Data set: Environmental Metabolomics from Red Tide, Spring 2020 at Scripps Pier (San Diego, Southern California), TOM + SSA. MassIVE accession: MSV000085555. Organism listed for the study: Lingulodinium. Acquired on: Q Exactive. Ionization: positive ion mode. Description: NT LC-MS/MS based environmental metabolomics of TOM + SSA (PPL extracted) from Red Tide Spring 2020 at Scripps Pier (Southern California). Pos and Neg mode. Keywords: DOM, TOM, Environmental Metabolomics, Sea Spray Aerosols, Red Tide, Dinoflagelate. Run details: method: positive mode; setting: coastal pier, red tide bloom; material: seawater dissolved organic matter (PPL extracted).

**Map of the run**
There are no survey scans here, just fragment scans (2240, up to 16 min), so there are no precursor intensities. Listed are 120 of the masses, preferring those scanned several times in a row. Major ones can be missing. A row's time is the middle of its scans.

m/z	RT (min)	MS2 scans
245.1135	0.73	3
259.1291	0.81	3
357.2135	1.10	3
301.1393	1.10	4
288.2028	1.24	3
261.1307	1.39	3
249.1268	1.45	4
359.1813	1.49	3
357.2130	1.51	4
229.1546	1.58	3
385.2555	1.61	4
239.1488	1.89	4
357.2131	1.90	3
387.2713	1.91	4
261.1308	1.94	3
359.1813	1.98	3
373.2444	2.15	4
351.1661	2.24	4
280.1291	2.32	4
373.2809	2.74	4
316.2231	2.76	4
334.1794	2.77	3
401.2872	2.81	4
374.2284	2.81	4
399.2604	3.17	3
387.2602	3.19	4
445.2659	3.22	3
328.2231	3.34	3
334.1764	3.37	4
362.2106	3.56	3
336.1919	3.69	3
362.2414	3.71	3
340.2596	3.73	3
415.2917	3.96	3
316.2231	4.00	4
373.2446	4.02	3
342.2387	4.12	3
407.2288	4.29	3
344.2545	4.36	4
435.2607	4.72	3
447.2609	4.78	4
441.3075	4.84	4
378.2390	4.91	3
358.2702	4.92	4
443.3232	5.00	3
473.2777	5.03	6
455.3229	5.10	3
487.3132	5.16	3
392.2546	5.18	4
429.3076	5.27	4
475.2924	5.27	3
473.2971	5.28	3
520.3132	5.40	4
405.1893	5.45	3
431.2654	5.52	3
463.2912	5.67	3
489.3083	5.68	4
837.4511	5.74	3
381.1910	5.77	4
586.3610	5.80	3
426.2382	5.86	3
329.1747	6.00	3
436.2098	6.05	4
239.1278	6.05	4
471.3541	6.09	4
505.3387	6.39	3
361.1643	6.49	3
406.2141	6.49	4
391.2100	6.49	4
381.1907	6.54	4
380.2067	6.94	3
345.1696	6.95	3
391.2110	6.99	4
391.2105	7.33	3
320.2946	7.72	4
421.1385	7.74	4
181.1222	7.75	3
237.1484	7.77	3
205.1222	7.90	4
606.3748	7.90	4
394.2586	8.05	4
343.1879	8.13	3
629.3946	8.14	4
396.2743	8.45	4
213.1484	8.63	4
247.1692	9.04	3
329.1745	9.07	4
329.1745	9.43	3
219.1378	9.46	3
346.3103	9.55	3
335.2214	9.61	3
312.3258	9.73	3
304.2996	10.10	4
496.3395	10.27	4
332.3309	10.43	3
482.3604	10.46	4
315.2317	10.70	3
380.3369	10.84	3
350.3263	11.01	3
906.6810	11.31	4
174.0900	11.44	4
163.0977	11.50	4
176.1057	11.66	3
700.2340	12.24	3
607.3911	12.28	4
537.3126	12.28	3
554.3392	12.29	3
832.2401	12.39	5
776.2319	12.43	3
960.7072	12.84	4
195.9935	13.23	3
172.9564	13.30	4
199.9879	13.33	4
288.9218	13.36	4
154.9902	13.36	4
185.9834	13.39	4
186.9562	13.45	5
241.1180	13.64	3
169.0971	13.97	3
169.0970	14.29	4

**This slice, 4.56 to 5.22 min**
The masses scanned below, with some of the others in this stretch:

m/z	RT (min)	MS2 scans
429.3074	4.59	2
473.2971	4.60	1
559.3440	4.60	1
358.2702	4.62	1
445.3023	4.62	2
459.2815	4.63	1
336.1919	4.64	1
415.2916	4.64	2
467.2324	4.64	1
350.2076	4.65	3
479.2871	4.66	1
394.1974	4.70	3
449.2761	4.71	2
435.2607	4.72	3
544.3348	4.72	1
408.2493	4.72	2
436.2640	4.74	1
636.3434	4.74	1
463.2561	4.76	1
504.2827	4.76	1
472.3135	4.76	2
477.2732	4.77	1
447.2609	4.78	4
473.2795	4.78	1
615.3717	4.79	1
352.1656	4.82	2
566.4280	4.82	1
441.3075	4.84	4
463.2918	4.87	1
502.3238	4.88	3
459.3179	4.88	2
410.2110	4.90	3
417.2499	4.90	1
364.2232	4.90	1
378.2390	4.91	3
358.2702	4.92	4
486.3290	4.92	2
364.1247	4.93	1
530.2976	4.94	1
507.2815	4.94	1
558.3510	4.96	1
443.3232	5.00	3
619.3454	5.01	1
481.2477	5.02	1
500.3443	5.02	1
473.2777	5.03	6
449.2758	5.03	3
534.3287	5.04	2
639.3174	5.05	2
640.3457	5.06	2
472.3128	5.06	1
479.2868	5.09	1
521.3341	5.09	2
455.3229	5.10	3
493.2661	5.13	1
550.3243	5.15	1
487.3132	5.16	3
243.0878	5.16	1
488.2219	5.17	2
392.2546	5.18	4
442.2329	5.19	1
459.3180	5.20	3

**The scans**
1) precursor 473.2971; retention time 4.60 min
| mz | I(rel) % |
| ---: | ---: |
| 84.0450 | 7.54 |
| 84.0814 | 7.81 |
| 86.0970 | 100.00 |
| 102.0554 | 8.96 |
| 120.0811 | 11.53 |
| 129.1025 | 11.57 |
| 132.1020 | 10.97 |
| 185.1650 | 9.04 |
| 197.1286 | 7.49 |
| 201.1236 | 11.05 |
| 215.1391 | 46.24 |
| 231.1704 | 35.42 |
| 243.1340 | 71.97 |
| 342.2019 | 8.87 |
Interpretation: Likely formula C22H40N4O7 ([M+H]+, ion C22H41N4O7+). Estimated probability 0.96.
Peak assignments: 84.0450 C4H6NO+; 84.0814 C5H10N+; 86.0970 C5H12N+; 102.0554 C4H8NO2+; 132.1020 C6H14NO2+; 185.1650 C10H21N2O+; 197.1286 C10H17N2O2+; 201.1236 C9H17N2O3+; 215.1391 C10H19N2O3+; 231.1704 C11H23N2O3+; 243.1340 C11H19N2O4+; 342.2019 C16H28N3O5+

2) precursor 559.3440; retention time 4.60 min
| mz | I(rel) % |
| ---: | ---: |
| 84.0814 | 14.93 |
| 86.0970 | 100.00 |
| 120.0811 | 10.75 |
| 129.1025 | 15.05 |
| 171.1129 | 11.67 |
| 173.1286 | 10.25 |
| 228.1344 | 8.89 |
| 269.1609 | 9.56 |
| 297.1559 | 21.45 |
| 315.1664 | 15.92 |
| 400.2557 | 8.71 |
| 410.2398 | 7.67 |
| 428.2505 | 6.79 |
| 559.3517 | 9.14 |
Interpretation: Likely formula C25H46N6O8 ([M+H]+, ion C25H47N6O8+). Estimated probability 0.96. Likely class: Carboxylic acids and derivatives.
Peak assignments: 84.0814 C5H10N+; 86.0970 C5H12N+; 171.1129 C8H15N2O2+; 173.1286 C8H17N2O2+; 228.1344 C10H18N3O3+; 315.1664 C13H23N4O5+; 400.2557 C18H34N5O5+; 410.2398 C19H32N5O5+; 428.2505 C19H34N5O6+; 559.3517 C25H47N6O8+ precursor

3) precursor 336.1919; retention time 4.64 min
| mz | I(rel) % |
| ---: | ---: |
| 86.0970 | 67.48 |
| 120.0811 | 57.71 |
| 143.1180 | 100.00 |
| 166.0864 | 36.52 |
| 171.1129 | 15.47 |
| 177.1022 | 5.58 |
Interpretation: Likely formula C17H25N3O4 ([M+H]+, ion C17H26N3O4+). Estimated probability 0.99.
Chance of each structure for C17H25N3O4 [M+H]+: 0.20 Gly-Leu-Phe, CC(C)CC(NC(=O)CN)C(=O)NC(Cc1ccccc1)C(=O)O; 0.05 Leu-Gly-Phe, CC(C)CC(N)C(=O)NCC(=O)NC(Cc1ccccc1)C(=O)O; 0.04 Val-Ala-Phe, CC(NC(=O)C(N)C(C)C)C(=O)NC(Cc1ccccc1)C(=O)O; 0.71 other
Peak assignments: 86.0970 C5H12N+; 143.1180 C7H15N2O+; 166.0864 C9H12NO2+; 171.1129 C8H15N2O2+; 177.1022 C10H13N2O+

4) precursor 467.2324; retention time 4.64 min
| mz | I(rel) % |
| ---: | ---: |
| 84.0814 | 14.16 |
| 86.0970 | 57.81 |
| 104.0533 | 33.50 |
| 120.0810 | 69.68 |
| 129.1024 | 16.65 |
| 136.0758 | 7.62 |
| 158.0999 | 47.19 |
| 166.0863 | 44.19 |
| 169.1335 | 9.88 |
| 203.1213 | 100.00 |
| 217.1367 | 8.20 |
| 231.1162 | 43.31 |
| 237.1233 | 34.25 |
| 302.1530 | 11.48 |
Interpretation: Likely formula C22H34N4O5S ([M+H]+, ion C22H35N4O5S+). Estimated probability 1.00.
Chance of each structure for C22H34N4O5S [M+H]+: 0.11 CSCCC(N)C(=O)NC(C(=O)NC(C)C(=O)NC(Cc1ccccc1)C(=O)O)C(C)C (in silico); 0.89 other
Peak assignments: 84.0814 C5H10N+; 86.0970 C5H12N+; 104.0533 C4H10NS+; 136.0758 C8H10NO+; 158.0999 C8H16NS+; 166.0863 C9H12NO2+; 169.1335 C9H17N2O+; 203.1213 C9H19N2OS+; 217.1367 C10H21N2OS+; 231.1162 C10H19N2O2S+; 237.1233 C12H17N2O3+

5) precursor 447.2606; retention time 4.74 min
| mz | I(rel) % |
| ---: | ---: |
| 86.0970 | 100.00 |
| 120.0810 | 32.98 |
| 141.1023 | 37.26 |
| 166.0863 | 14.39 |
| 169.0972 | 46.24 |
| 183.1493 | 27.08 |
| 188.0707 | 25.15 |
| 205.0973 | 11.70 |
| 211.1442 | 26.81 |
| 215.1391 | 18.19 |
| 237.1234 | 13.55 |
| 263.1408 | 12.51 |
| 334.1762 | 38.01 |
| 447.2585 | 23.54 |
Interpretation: Likely formula C23H34N4O5 ([M+H]+, ion C23H35N4O5+). Estimated probability 0.94. Likely class: Polypeptides.
Chance of each structure for C23H34N4O5 [M+H]+: 0.06 CC(C)CC(N)C(=O)N1CCCC1C(=O)NC(C)C(=O)NC(Cc1ccccc1)C(=O)O (in silico); 0.04 CCC(C)C(N)C(=O)N1CCCC1C(=O)NC(C)C(=O)NC(Cc1ccccc1)C(=O)O (in silico); 0.90 other
Peak assignments: 86.0970 C5H12N+; 141.1023 C7H13N2O+; 166.0863 C9H12NO2+; 169.0972 C8H13N2O2+; 183.1493 C10H19N2O+; 188.0707 C11H10NO2+; 205.0973 C11H13N2O2+; 211.1442 C11H19N2O2+; 215.1391 C10H19N2O3+; 237.1234 C12H17N2O3+; 334.1762 C17H24N3O4+; 447.2585 C23H35N4O5+ precursor

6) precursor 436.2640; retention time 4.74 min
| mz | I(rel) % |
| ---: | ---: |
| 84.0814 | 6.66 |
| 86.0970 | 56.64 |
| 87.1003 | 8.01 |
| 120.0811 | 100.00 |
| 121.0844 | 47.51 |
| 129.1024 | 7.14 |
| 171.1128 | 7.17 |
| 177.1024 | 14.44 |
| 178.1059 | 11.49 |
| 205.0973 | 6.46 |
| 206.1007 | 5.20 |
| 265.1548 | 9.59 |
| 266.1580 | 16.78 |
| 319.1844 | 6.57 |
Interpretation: Tentative formulas, best first: C23H38N3O3S+, score 0.13. Low-mass fragments fit 171.1128 C8H15N2O2+, 86.0970 C5H12N+, 84.0814 C5H10N+.

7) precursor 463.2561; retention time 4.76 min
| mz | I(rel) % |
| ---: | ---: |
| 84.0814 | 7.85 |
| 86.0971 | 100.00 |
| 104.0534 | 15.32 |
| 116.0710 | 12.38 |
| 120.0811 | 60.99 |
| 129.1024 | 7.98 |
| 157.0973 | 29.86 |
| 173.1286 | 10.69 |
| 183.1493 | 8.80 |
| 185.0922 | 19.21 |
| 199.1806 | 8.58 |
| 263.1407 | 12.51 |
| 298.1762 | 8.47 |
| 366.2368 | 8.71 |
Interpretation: Likely formula C23H34N4O6 ([M+H]+, ion C23H35N4O6+). Estimated probability 0.91. Likely class: Polypeptides.
Chance of each structure for C23H34N4O6 [M+H]+: 0.16 CC(C)CC(NC(=O)C1CCCN1C(=O)C(N)CO)C(=O)NC(Cc1ccccc1)C(=O)O (in silico); 0.84 other
Peak assignments: 84.0814 C5H10N+; 86.0971 C5H12N+; 116.0710 C5H10NO2+; 157.0973 C7H13N2O2+; 173.1286 C8H17N2O2+; 183.1493 C10H19N2O+; 185.0922 C8H13N2O3+; 199.1806 C11H23N2O+; 298.1762 C14H24N3O4+

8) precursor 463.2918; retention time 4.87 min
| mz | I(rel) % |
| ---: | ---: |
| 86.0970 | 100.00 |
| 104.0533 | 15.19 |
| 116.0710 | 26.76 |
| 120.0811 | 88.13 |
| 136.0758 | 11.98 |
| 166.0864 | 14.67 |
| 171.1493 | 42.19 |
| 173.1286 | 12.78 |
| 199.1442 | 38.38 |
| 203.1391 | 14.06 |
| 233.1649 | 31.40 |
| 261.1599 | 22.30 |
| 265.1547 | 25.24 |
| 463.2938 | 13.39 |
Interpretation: Likely formula C24H38N4O5 ([M+H]+, ion C24H39N4O5+). Estimated probability 0.96. Likely class: Polypeptides.
Peak assignments: 86.0970 C5H12N+; 116.0710 C5H10NO2+; 136.0758 C8H10NO+; 166.0864 C9H12NO2+; 171.1493 C9H19N2O+; 173.1286 C8H17N2O2+; 199.1442 C10H19N2O2+; 203.1391 C9H19N2O3+; 233.1649 C14H21N2O+; 261.1599 C15H21N2O2+; 265.1547 C14H21N2O3+; 463.2938 C24H39N4O5+ precursor

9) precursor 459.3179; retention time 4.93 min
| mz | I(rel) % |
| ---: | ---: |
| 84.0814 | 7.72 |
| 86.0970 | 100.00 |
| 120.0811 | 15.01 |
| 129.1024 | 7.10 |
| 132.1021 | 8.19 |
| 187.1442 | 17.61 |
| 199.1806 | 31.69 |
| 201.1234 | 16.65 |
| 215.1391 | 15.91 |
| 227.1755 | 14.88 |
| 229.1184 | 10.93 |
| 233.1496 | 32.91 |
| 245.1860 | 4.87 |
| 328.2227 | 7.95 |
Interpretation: Likely formula C22H42N4O6 ([M+H]+, ion C22H43N4O6+). Estimated probability 0.95. Likely class: Polypeptides.
Peak assignments: 84.0814 C5H10N+; 86.0970 C5H12N+; 132.1021 C6H14NO2+; 187.1442 C9H19N2O2+; 199.1806 C11H23N2O+; 201.1234 C9H17N2O3+; 215.1391 C10H19N2O3+; 227.1755 C12H23N2O2+; 229.1184 C10H17N2O4+; 233.1496 C10H21N2O4+; 245.1860 C12H25N2O3+; 328.2227 C16H30N3O4+

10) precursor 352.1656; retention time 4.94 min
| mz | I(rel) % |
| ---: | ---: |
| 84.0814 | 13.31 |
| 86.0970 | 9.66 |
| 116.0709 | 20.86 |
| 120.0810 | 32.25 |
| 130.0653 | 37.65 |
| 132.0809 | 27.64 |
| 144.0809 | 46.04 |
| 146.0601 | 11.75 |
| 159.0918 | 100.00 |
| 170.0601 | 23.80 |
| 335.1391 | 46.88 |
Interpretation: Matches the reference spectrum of Trp-Phe. Formula C20H21N3O3, ion [M+H]+, structure NC(Cc1c[nH]c2ccccc12)C(=O)NC(Cc1ccccc1)C(=O)O. Compound class: Organic acids and derivatives / Carboxylic acids and derivatives.
Peak assignments: 130.0653 C9H8N+ indolylmethyl (quinolinium); 132.0809 C9H10N+ from *Cc1c[nH]c2ccccc12; 144.0809 C10H10N+; 146.0601 C9H8NO+; 159.0918 C10H11N2+ tryptophan immonium; 170.0601 C11H8NO+; 335.1391 C20H19N2O3+ loss of NH3

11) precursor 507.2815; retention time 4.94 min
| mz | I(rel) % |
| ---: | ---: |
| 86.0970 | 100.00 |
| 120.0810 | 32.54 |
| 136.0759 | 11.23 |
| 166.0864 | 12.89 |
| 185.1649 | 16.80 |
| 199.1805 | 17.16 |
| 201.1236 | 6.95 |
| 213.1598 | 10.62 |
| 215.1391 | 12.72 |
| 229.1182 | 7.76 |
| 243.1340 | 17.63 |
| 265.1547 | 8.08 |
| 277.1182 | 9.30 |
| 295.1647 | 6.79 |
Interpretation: Likely formula C25H38N4O7 ([M+H]+, ion C25H39N4O7+). Estimated probability 0.97.
Peak assignments: 86.0970 C5H12N+; 136.0759 C8H10NO+; 166.0864 C9H12NO2+; 185.1649 C10H21N2O+; 199.1805 C11H23N2O+; 201.1236 C9H17N2O3+; 213.1598 C11H21N2O2+; 215.1391 C10H19N2O3+; 229.1182 C10H17N2O4+; 243.1340 C11H19N2O4+; 265.1547 C14H21N2O3+; 277.1182 C14H17N2O4+

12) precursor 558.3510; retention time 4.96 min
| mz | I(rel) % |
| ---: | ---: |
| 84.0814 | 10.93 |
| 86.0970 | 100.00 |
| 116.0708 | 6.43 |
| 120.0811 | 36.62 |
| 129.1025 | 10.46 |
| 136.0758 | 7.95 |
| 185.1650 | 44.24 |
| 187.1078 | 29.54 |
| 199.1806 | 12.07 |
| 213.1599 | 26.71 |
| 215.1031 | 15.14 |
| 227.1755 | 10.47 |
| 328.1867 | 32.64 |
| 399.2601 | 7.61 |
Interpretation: Likely formula C26H47N5O8 ([M+H]+, ion C26H48N5O8+). Estimated probability 0.95.
Peak assignments: 84.0814 C5H10N+; 86.0970 C5H12N+; 116.0708 C5H10NO2+; 136.0758 C8H10NO+; 185.1650 C10H21N2O+; 187.1078 C8H15N2O3+; 199.1806 C11H23N2O+; 213.1599 C11H21N2O2+; 215.1031 C9H15N2O4+; 227.1755 C12H23N2O2+; 328.1867 C15H26N3O5+; 399.2601 C19H35N4O5+

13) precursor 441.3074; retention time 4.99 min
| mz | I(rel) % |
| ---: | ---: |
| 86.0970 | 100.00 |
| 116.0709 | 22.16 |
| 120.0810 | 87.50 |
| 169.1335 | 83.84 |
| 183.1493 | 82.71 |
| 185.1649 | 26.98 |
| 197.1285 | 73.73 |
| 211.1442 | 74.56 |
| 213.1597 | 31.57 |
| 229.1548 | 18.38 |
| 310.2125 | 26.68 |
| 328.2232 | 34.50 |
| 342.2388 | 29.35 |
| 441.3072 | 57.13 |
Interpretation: Likely formula C22H40N4O5 ([M+H]+, ion C22H41N4O5+). Estimated probability 0.99.
Peak assignments: 86.0970 C5H12N+; 116.0709 C5H10NO2+; 169.1335 C9H17N2O+; 183.1493 C10H19N2O+; 185.1649 C10H21N2O+; 197.1285 C10H17N2O2+; 211.1442 C11H19N2O2+; 213.1597 C11H21N2O2+; 229.1548 C11H21N2O3+; 310.2125 C16H28N3O3+; 328.2232 C16H30N3O4+; 342.2388 C17H32N3O4+ loss of C5H9NO; 441.3072 C22H41N4O5+ precursor

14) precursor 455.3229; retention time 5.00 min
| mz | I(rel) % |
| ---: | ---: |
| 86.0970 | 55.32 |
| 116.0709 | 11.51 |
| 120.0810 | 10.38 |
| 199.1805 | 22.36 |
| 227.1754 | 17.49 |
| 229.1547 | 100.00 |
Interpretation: Composition C23H43N4O5+; not identified further. Estimated probability 1.00. Likely class: Polypeptides.
Peak assignments: 86.0970 C5H12N+; 116.0709 C5H10NO2+; 199.1805 C11H23N2O+; 227.1754 C12H23N2O2+; 229.1547 C11H21N2O3+

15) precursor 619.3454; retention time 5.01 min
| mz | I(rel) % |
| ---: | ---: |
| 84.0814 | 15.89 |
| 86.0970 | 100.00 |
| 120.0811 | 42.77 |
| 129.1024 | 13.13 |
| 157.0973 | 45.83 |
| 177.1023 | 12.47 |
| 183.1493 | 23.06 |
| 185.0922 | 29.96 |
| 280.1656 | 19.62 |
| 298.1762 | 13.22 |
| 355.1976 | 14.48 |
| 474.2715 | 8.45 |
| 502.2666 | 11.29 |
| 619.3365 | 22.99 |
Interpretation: Likely formula C30H46N6O8 ([M+H]+, ion C30H47N6O8+). Estimated probability 0.92. Likely class: Polypeptides.
Peak assignments: 84.0814 C5H10N+; 86.0970 C5H12N+; 157.0973 C7H13N2O2+; 177.1023 C10H13N2O+; 183.1493 C10H19N2O+; 185.0922 C8H13N2O3+; 280.1656 C14H22N3O3+; 298.1762 C14H24N3O4+; 355.1976 C16H27N4O5+; 474.2715 C24H36N5O5+; 502.2666 C25H36N5O6+

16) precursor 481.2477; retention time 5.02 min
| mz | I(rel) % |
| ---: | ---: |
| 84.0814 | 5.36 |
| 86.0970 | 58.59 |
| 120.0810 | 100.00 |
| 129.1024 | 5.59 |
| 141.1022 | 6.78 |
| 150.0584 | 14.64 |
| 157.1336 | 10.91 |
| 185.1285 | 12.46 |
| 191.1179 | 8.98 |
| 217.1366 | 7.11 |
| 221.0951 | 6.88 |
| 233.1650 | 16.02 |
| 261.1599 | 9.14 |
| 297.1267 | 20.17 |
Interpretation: Likely formula C23H36N4O5S ([M+H]+, ion C23H37N4O5S+). Estimated probability 1.00.
Peak assignments: 84.0814 C5H10N+; 86.0970 C5H12N+; 141.1022 C7H13N2O+; 150.0584 C5H12NO2S+; 157.1336 C8H17N2O+; 185.1285 C9H17N2O2+; 191.1179 C11H15N2O+; 217.1366 C10H21N2OS+; 233.1650 C14H21N2O+; 261.1599 C15H21N2O2+; 297.1267 C14H21N2O3S+

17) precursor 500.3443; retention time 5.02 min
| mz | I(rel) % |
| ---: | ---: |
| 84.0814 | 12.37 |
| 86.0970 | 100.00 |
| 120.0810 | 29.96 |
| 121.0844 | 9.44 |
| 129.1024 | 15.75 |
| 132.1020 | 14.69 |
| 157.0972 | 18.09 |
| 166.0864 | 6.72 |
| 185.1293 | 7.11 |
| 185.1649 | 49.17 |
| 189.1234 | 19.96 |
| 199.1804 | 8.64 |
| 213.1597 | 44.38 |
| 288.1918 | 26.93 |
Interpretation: Composition C24H46N5O6+; not identified further. Another ion of the same compound would help confirm this. Estimated probability 0.94.
Peak assignments: 84.0814 C5H10N+; 86.0970 C5H12N+; 132.1020 C6H14NO2+; 157.0972 C7H13N2O2+; 166.0864 C9H12NO2+; 185.1293 C9H17N2O2+; 185.1649 C10H21N2O+; 189.1234 C8H17N2O3+; 199.1804 C11H23N2O+; 213.1597 C11H21N2O2+; 288.1918 C13H26N3O4+

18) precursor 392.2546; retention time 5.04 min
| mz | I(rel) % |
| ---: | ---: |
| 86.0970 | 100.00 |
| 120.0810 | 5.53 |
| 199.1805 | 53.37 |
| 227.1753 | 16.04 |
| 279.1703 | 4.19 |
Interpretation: Tentatively Leu-Leu-Phe, CC(C)CC(N)C(=O)NC(CC(C)C)C(=O)NC(Cc1ccccc1)C(=O)O or a related isomer (C21H33N3O4, [M+H]+). Estimated probability 0.52. Likely class: Polypeptides.
Chance of each structure for C21H33N3O4 [M+H]+: 0.21 Leu-Leu-Phe, CC(C)CC(N)C(=O)NC(CC(C)C)C(=O)NC(Cc1ccccc1)C(=O)O; 0.05 Ile-Leu-Phe, CCC(C)C(N)C(=O)NC(CC(C)C)C(=O)NC(Cc1ccccc1)C(=O)O; 0.05 Leu-Ile-Phe, CCC(C)C(NC(=O)C(N)CC(C)C)C(=O)NC(Cc1ccccc1)C(=O)O; 0.04 Ile-Ile-Phe, CCC(C)C(N)C(=O)NC(C(=O)NC(Cc1ccccc1)C(=O)O)C(C)CC; 0.65 other
Peak assignments: 86.0970 C5H12N+; 199.1805 C11H23N2O+; 227.1753 C12H23N2O2+; 279.1703 C15H23N2O3+

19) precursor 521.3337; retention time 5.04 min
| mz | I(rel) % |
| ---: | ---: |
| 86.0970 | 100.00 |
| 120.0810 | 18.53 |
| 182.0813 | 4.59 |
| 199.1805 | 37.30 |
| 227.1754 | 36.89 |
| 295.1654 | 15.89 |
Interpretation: Likely formula C27H44N4O6 ([M+H]+, ion C27H45N4O6+). Estimated probability 0.96.
Peak assignments: 86.0970 C5H12N+; 182.0813 C9H12NO3+; 199.1805 C11H23N2O+; 227.1754 C12H23N2O2+; 295.1654 C15H23N2O4+

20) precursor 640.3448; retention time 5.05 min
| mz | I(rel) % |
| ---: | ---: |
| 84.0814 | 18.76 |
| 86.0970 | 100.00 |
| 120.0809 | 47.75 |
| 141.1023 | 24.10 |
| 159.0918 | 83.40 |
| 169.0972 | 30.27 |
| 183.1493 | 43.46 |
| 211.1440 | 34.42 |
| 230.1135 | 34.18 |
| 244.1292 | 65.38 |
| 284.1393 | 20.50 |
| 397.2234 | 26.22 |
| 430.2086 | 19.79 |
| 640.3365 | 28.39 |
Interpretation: Low-mass fragments fit 169.0972 C8H13N2O2+, 159.0918 C10H11N2+, 141.1023 C7H13N2O+, 86.0970 C5H12N+, 84.0814 C5H10N+.

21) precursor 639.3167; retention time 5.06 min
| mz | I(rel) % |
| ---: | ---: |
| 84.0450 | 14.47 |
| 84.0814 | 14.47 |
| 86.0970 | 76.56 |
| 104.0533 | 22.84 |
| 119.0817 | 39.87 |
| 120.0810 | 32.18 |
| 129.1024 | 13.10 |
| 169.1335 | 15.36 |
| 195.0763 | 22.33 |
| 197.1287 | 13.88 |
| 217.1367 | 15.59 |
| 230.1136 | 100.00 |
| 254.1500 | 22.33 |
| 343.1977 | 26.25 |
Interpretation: Tentative formulas, best first: C29H47N6O8S+, score 0.11. Low-mass fragments fit 169.1335 C9H17N2O+, 119.0817 C4H11N2O2+, 86.0970 C5H12N+, 84.0814 C5H10N+, 84.0450 C4H6NO+.

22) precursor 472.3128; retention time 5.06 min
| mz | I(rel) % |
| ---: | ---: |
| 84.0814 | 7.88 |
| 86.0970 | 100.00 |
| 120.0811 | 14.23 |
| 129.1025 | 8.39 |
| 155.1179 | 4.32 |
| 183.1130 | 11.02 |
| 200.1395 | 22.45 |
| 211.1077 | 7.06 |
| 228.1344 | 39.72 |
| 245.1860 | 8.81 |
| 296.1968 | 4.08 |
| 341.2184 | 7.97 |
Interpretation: Likely formula C22H41N5O6 ([M+H]+, ion C22H42N5O6+). Estimated probability 0.95.
Peak assignments: 84.0814 C5H10N+; 86.0970 C5H12N+; 155.1179 C8H15N2O+; 183.1130 C9H15N2O2+; 200.1395 C9H18N3O2+; 211.1077 C10H15N2O3+; 228.1344 C10H18N3O3+; 245.1860 C12H25N2O3+; 296.1968 C15H26N3O3+; 341.2184 C16H29N4O4+

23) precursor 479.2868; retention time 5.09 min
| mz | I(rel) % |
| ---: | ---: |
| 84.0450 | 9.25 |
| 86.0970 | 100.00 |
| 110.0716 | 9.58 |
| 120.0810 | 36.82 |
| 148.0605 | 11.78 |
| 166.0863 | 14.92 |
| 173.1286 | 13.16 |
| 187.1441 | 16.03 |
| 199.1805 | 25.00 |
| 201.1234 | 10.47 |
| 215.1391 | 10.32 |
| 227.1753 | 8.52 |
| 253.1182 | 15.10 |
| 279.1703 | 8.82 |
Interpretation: Likely formula C24H38N4O6 ([M+H]+, ion C24H39N4O6+). Estimated probability 0.98. Likely class: Polypeptides.
Peak assignments: 84.0450 C4H6NO+; 86.0970 C5H12N+; 110.0716 C5H8N3+; 148.0605 C5H10NO4+; 166.0863 C9H12NO2+; 173.1286 C8H17N2O2+; 187.1441 C9H19N2O2+; 199.1805 C11H23N2O+; 201.1234 C9H17N2O3+; 215.1391 C10H19N2O3+; 227.1753 C12H23N2O2+; 253.1182 C12H17N2O4+; 279.1703 C15H23N2O3+

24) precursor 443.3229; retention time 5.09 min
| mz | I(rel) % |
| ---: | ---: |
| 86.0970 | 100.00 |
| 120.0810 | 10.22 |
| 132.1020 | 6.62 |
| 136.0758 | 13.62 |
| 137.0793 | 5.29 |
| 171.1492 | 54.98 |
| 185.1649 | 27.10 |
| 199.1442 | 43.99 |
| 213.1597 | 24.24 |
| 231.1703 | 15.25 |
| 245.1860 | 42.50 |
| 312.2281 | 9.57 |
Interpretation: Likely formula C22H42N4O5 ([M+H]+, ion C22H43N4O5+). Estimated probability 0.98.
Peak assignments: 86.0970 C5H12N+; 132.1020 C6H14NO2+; 136.0758 C8H10NO+; 171.1492 C9H19N2O+; 185.1649 C10H21N2O+; 199.1442 C10H19N2O2+; 213.1597 C11H21N2O2+; 231.1703 C11H23N2O3+; 245.1860 C12H25N2O3+; 312.2281 C16H30N3O3+

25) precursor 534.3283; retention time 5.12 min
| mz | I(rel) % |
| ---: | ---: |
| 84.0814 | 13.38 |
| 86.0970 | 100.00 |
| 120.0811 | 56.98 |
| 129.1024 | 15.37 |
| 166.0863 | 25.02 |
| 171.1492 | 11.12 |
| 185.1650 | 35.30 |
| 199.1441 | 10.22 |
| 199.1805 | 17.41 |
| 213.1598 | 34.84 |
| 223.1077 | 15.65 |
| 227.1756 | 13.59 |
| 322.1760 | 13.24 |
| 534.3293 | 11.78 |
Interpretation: Likely formula C27H43N5O6 ([M+H]+, ion C27H44N5O6+). Estimated probability 0.98. Likely class: Polypeptides.
Peak assignments: 84.0814 C5H10N+; 86.0970 C5H12N+; 166.0863 C9H12NO2+; 171.1492 C9H19N2O+; 185.1650 C10H21N2O+; 199.1441 C10H19N2O2+; 199.1805 C11H23N2O+; 213.1598 C11H21N2O2+; 223.1077 C11H15N2O3+; 227.1756 C12H23N2O2+; 322.1760 C16H24N3O4+; 534.3293 C27H44N5O6+ precursor

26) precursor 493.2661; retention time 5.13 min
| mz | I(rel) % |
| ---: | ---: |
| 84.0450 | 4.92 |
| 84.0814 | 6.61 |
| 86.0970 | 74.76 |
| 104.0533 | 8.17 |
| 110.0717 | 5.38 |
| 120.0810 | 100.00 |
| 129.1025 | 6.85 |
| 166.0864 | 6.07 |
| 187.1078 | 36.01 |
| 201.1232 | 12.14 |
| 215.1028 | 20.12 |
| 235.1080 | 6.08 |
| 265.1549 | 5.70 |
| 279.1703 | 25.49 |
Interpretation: Likely formula C24H36N4O7 ([M+H]+, ion C24H37N4O7+). Estimated probability 0.94. Likely class: Polypeptides.
Peak assignments: 84.0450 C4H6NO+; 84.0814 C5H10N+; 86.0970 C5H12N+; 110.0717 C5H8N3+; 166.0864 C9H12NO2+; 187.1078 C8H15N2O3+; 201.1232 C9H17N2O3+; 215.1028 C9H15N2O4+; 235.1080 C12H15N2O3+; 265.1549 C14H21N2O3+; 279.1703 C15H23N2O3+

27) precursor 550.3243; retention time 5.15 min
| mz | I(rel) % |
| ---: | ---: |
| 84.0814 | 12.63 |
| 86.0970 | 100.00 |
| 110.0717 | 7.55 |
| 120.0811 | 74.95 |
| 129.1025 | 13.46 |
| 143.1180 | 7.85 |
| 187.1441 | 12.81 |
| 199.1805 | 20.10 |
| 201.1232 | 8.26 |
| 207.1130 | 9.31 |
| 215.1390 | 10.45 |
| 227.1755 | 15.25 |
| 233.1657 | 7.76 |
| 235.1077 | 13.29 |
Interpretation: Tentative composition C27H44N5O7+. This spectrum alone may not be enough to confirm it. Estimated probability 0.60.
Peak assignments: 84.0814 C5H10N+; 86.0970 C5H12N+; 110.0717 C5H8N3+; 143.1180 C7H15N2O+; 187.1441 C9H19N2O2+; 199.1805 C11H23N2O+; 201.1232 C9H17N2O3+; 207.1130 C11H15N2O2+; 215.1390 C10H19N2O3+; 227.1755 C12H23N2O2+; 233.1657 C14H21N2O+; 235.1077 C12H15N2O3+

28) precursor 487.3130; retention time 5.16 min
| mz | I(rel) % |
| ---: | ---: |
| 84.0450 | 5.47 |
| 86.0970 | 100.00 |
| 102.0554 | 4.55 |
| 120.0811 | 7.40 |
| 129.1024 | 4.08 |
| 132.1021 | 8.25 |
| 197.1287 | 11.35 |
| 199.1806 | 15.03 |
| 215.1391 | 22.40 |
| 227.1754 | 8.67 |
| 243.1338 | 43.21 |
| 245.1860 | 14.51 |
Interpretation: Likely formula C23H42N4O7 ([M+H]+, ion C23H43N4O7+). Estimated probability 0.98.
Peak assignments: 84.0450 C4H6NO+; 86.0970 C5H12N+; 102.0554 C4H8NO2+; 132.1021 C6H14NO2+; 197.1287 C10H17N2O2+; 199.1806 C11H23N2O+; 215.1391 C10H19N2O3+; 227.1754 C12H23N2O2+; 243.1338 C11H19N2O4+; 245.1860 C12H25N2O3+

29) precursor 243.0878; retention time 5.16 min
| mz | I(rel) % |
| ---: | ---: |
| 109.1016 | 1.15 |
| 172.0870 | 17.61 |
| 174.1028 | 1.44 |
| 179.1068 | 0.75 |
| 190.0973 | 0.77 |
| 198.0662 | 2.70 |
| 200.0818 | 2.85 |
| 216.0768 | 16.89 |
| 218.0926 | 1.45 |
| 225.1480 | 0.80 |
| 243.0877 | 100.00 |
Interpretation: [M+H]+ of lumichrome (C12H10N4O2); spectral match. Cc1cc2nc3[nH]c(=O)[nH]c(=O)c3nc2cc1C Isomers are not excluded. Class: Organoheterocyclic compounds / Pteridines and derivatives.
Peak assignments: 172.0870 C10H10N3+ loss of C2HNO2; 198.0662 C11H8N3O+ loss of CH3NO; 200.0818 C11H10N3O+ loss of HNCO; 216.0768 C11H10N3O2+ loss of HCN; 243.0877 C12H11N4O2+ precursor

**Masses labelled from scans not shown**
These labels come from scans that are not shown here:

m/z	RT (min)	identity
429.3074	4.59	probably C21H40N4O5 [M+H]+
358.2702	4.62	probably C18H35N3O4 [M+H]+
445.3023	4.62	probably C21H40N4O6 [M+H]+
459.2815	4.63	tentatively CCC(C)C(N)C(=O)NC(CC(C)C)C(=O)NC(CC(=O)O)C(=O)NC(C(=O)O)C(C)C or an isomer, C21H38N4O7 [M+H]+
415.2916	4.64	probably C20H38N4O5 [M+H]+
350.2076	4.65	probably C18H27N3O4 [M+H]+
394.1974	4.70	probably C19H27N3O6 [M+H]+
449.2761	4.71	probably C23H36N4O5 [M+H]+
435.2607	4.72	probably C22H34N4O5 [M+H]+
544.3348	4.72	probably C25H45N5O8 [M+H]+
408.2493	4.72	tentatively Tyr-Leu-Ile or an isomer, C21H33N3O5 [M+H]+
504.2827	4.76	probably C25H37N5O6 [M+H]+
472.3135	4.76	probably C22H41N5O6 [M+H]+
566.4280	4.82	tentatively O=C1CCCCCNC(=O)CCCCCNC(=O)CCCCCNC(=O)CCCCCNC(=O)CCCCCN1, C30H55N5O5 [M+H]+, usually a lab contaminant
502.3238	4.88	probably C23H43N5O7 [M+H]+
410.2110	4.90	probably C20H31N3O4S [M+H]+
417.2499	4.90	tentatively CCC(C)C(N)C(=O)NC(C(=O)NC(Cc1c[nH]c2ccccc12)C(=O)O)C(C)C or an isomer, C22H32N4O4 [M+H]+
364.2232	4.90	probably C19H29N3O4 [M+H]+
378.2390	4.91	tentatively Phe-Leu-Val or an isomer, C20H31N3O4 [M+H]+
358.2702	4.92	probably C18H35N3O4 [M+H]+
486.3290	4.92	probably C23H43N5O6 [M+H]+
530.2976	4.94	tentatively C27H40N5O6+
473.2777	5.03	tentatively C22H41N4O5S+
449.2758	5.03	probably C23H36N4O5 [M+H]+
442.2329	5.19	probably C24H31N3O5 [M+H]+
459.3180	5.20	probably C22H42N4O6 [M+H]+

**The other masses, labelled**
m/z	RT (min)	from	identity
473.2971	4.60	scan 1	probably C22H40N4O7 [M+H]+
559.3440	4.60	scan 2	probably C25H46N6O8 [M+H]+
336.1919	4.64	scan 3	probably C17H25N3O4 [M+H]+
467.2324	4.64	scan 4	probably C22H34N4O5S [M+H]+
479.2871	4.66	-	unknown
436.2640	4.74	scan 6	unknown
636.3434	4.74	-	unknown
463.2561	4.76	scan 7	probably C23H34N4O6 [M+H]+
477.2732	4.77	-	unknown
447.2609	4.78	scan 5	probably C23H34N4O5 [M+H]+
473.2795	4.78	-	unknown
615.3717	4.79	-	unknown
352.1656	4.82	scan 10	putatively Trp-Phe, C20H21N3O3 [M+H]+
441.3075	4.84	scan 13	probably C22H40N4O5 [M+H]+
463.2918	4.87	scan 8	probably C24H38N4O5 [M+H]+
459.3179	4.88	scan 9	probably C22H42N4O6 [M+H]+
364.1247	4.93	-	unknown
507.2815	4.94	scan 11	probably C25H38N4O7 [M+H]+
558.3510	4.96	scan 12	probably C26H47N5O8 [M+H]+
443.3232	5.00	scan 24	probably C22H42N4O5 [M+H]+
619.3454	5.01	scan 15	probably C30H46N6O8 [M+H]+
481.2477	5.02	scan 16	probably C23H36N4O5S [M+H]+
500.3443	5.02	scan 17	probably C24H46N5O6+
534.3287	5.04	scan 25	probably C27H43N5O6 [M+H]+
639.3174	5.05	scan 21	unknown
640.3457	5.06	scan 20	unknown
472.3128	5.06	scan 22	probably C22H41N5O6 [M+H]+
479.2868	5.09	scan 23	probably C24H38N4O6 [M+H]+
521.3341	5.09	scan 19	probably C27H44N4O6 [M+H]+
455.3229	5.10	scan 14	C23H43N4O5+
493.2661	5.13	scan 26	probably C24H36N4O7 [M+H]+
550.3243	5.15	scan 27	tentatively C27H44N5O7+
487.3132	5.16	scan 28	probably C23H42N4O7 [M+H]+
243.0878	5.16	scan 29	putatively lumichrome, C12H10N4O2 [M+H]+
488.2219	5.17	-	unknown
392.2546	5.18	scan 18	tentatively Leu-Leu-Phe or an isomer, C21H33N3O4 [M+H]+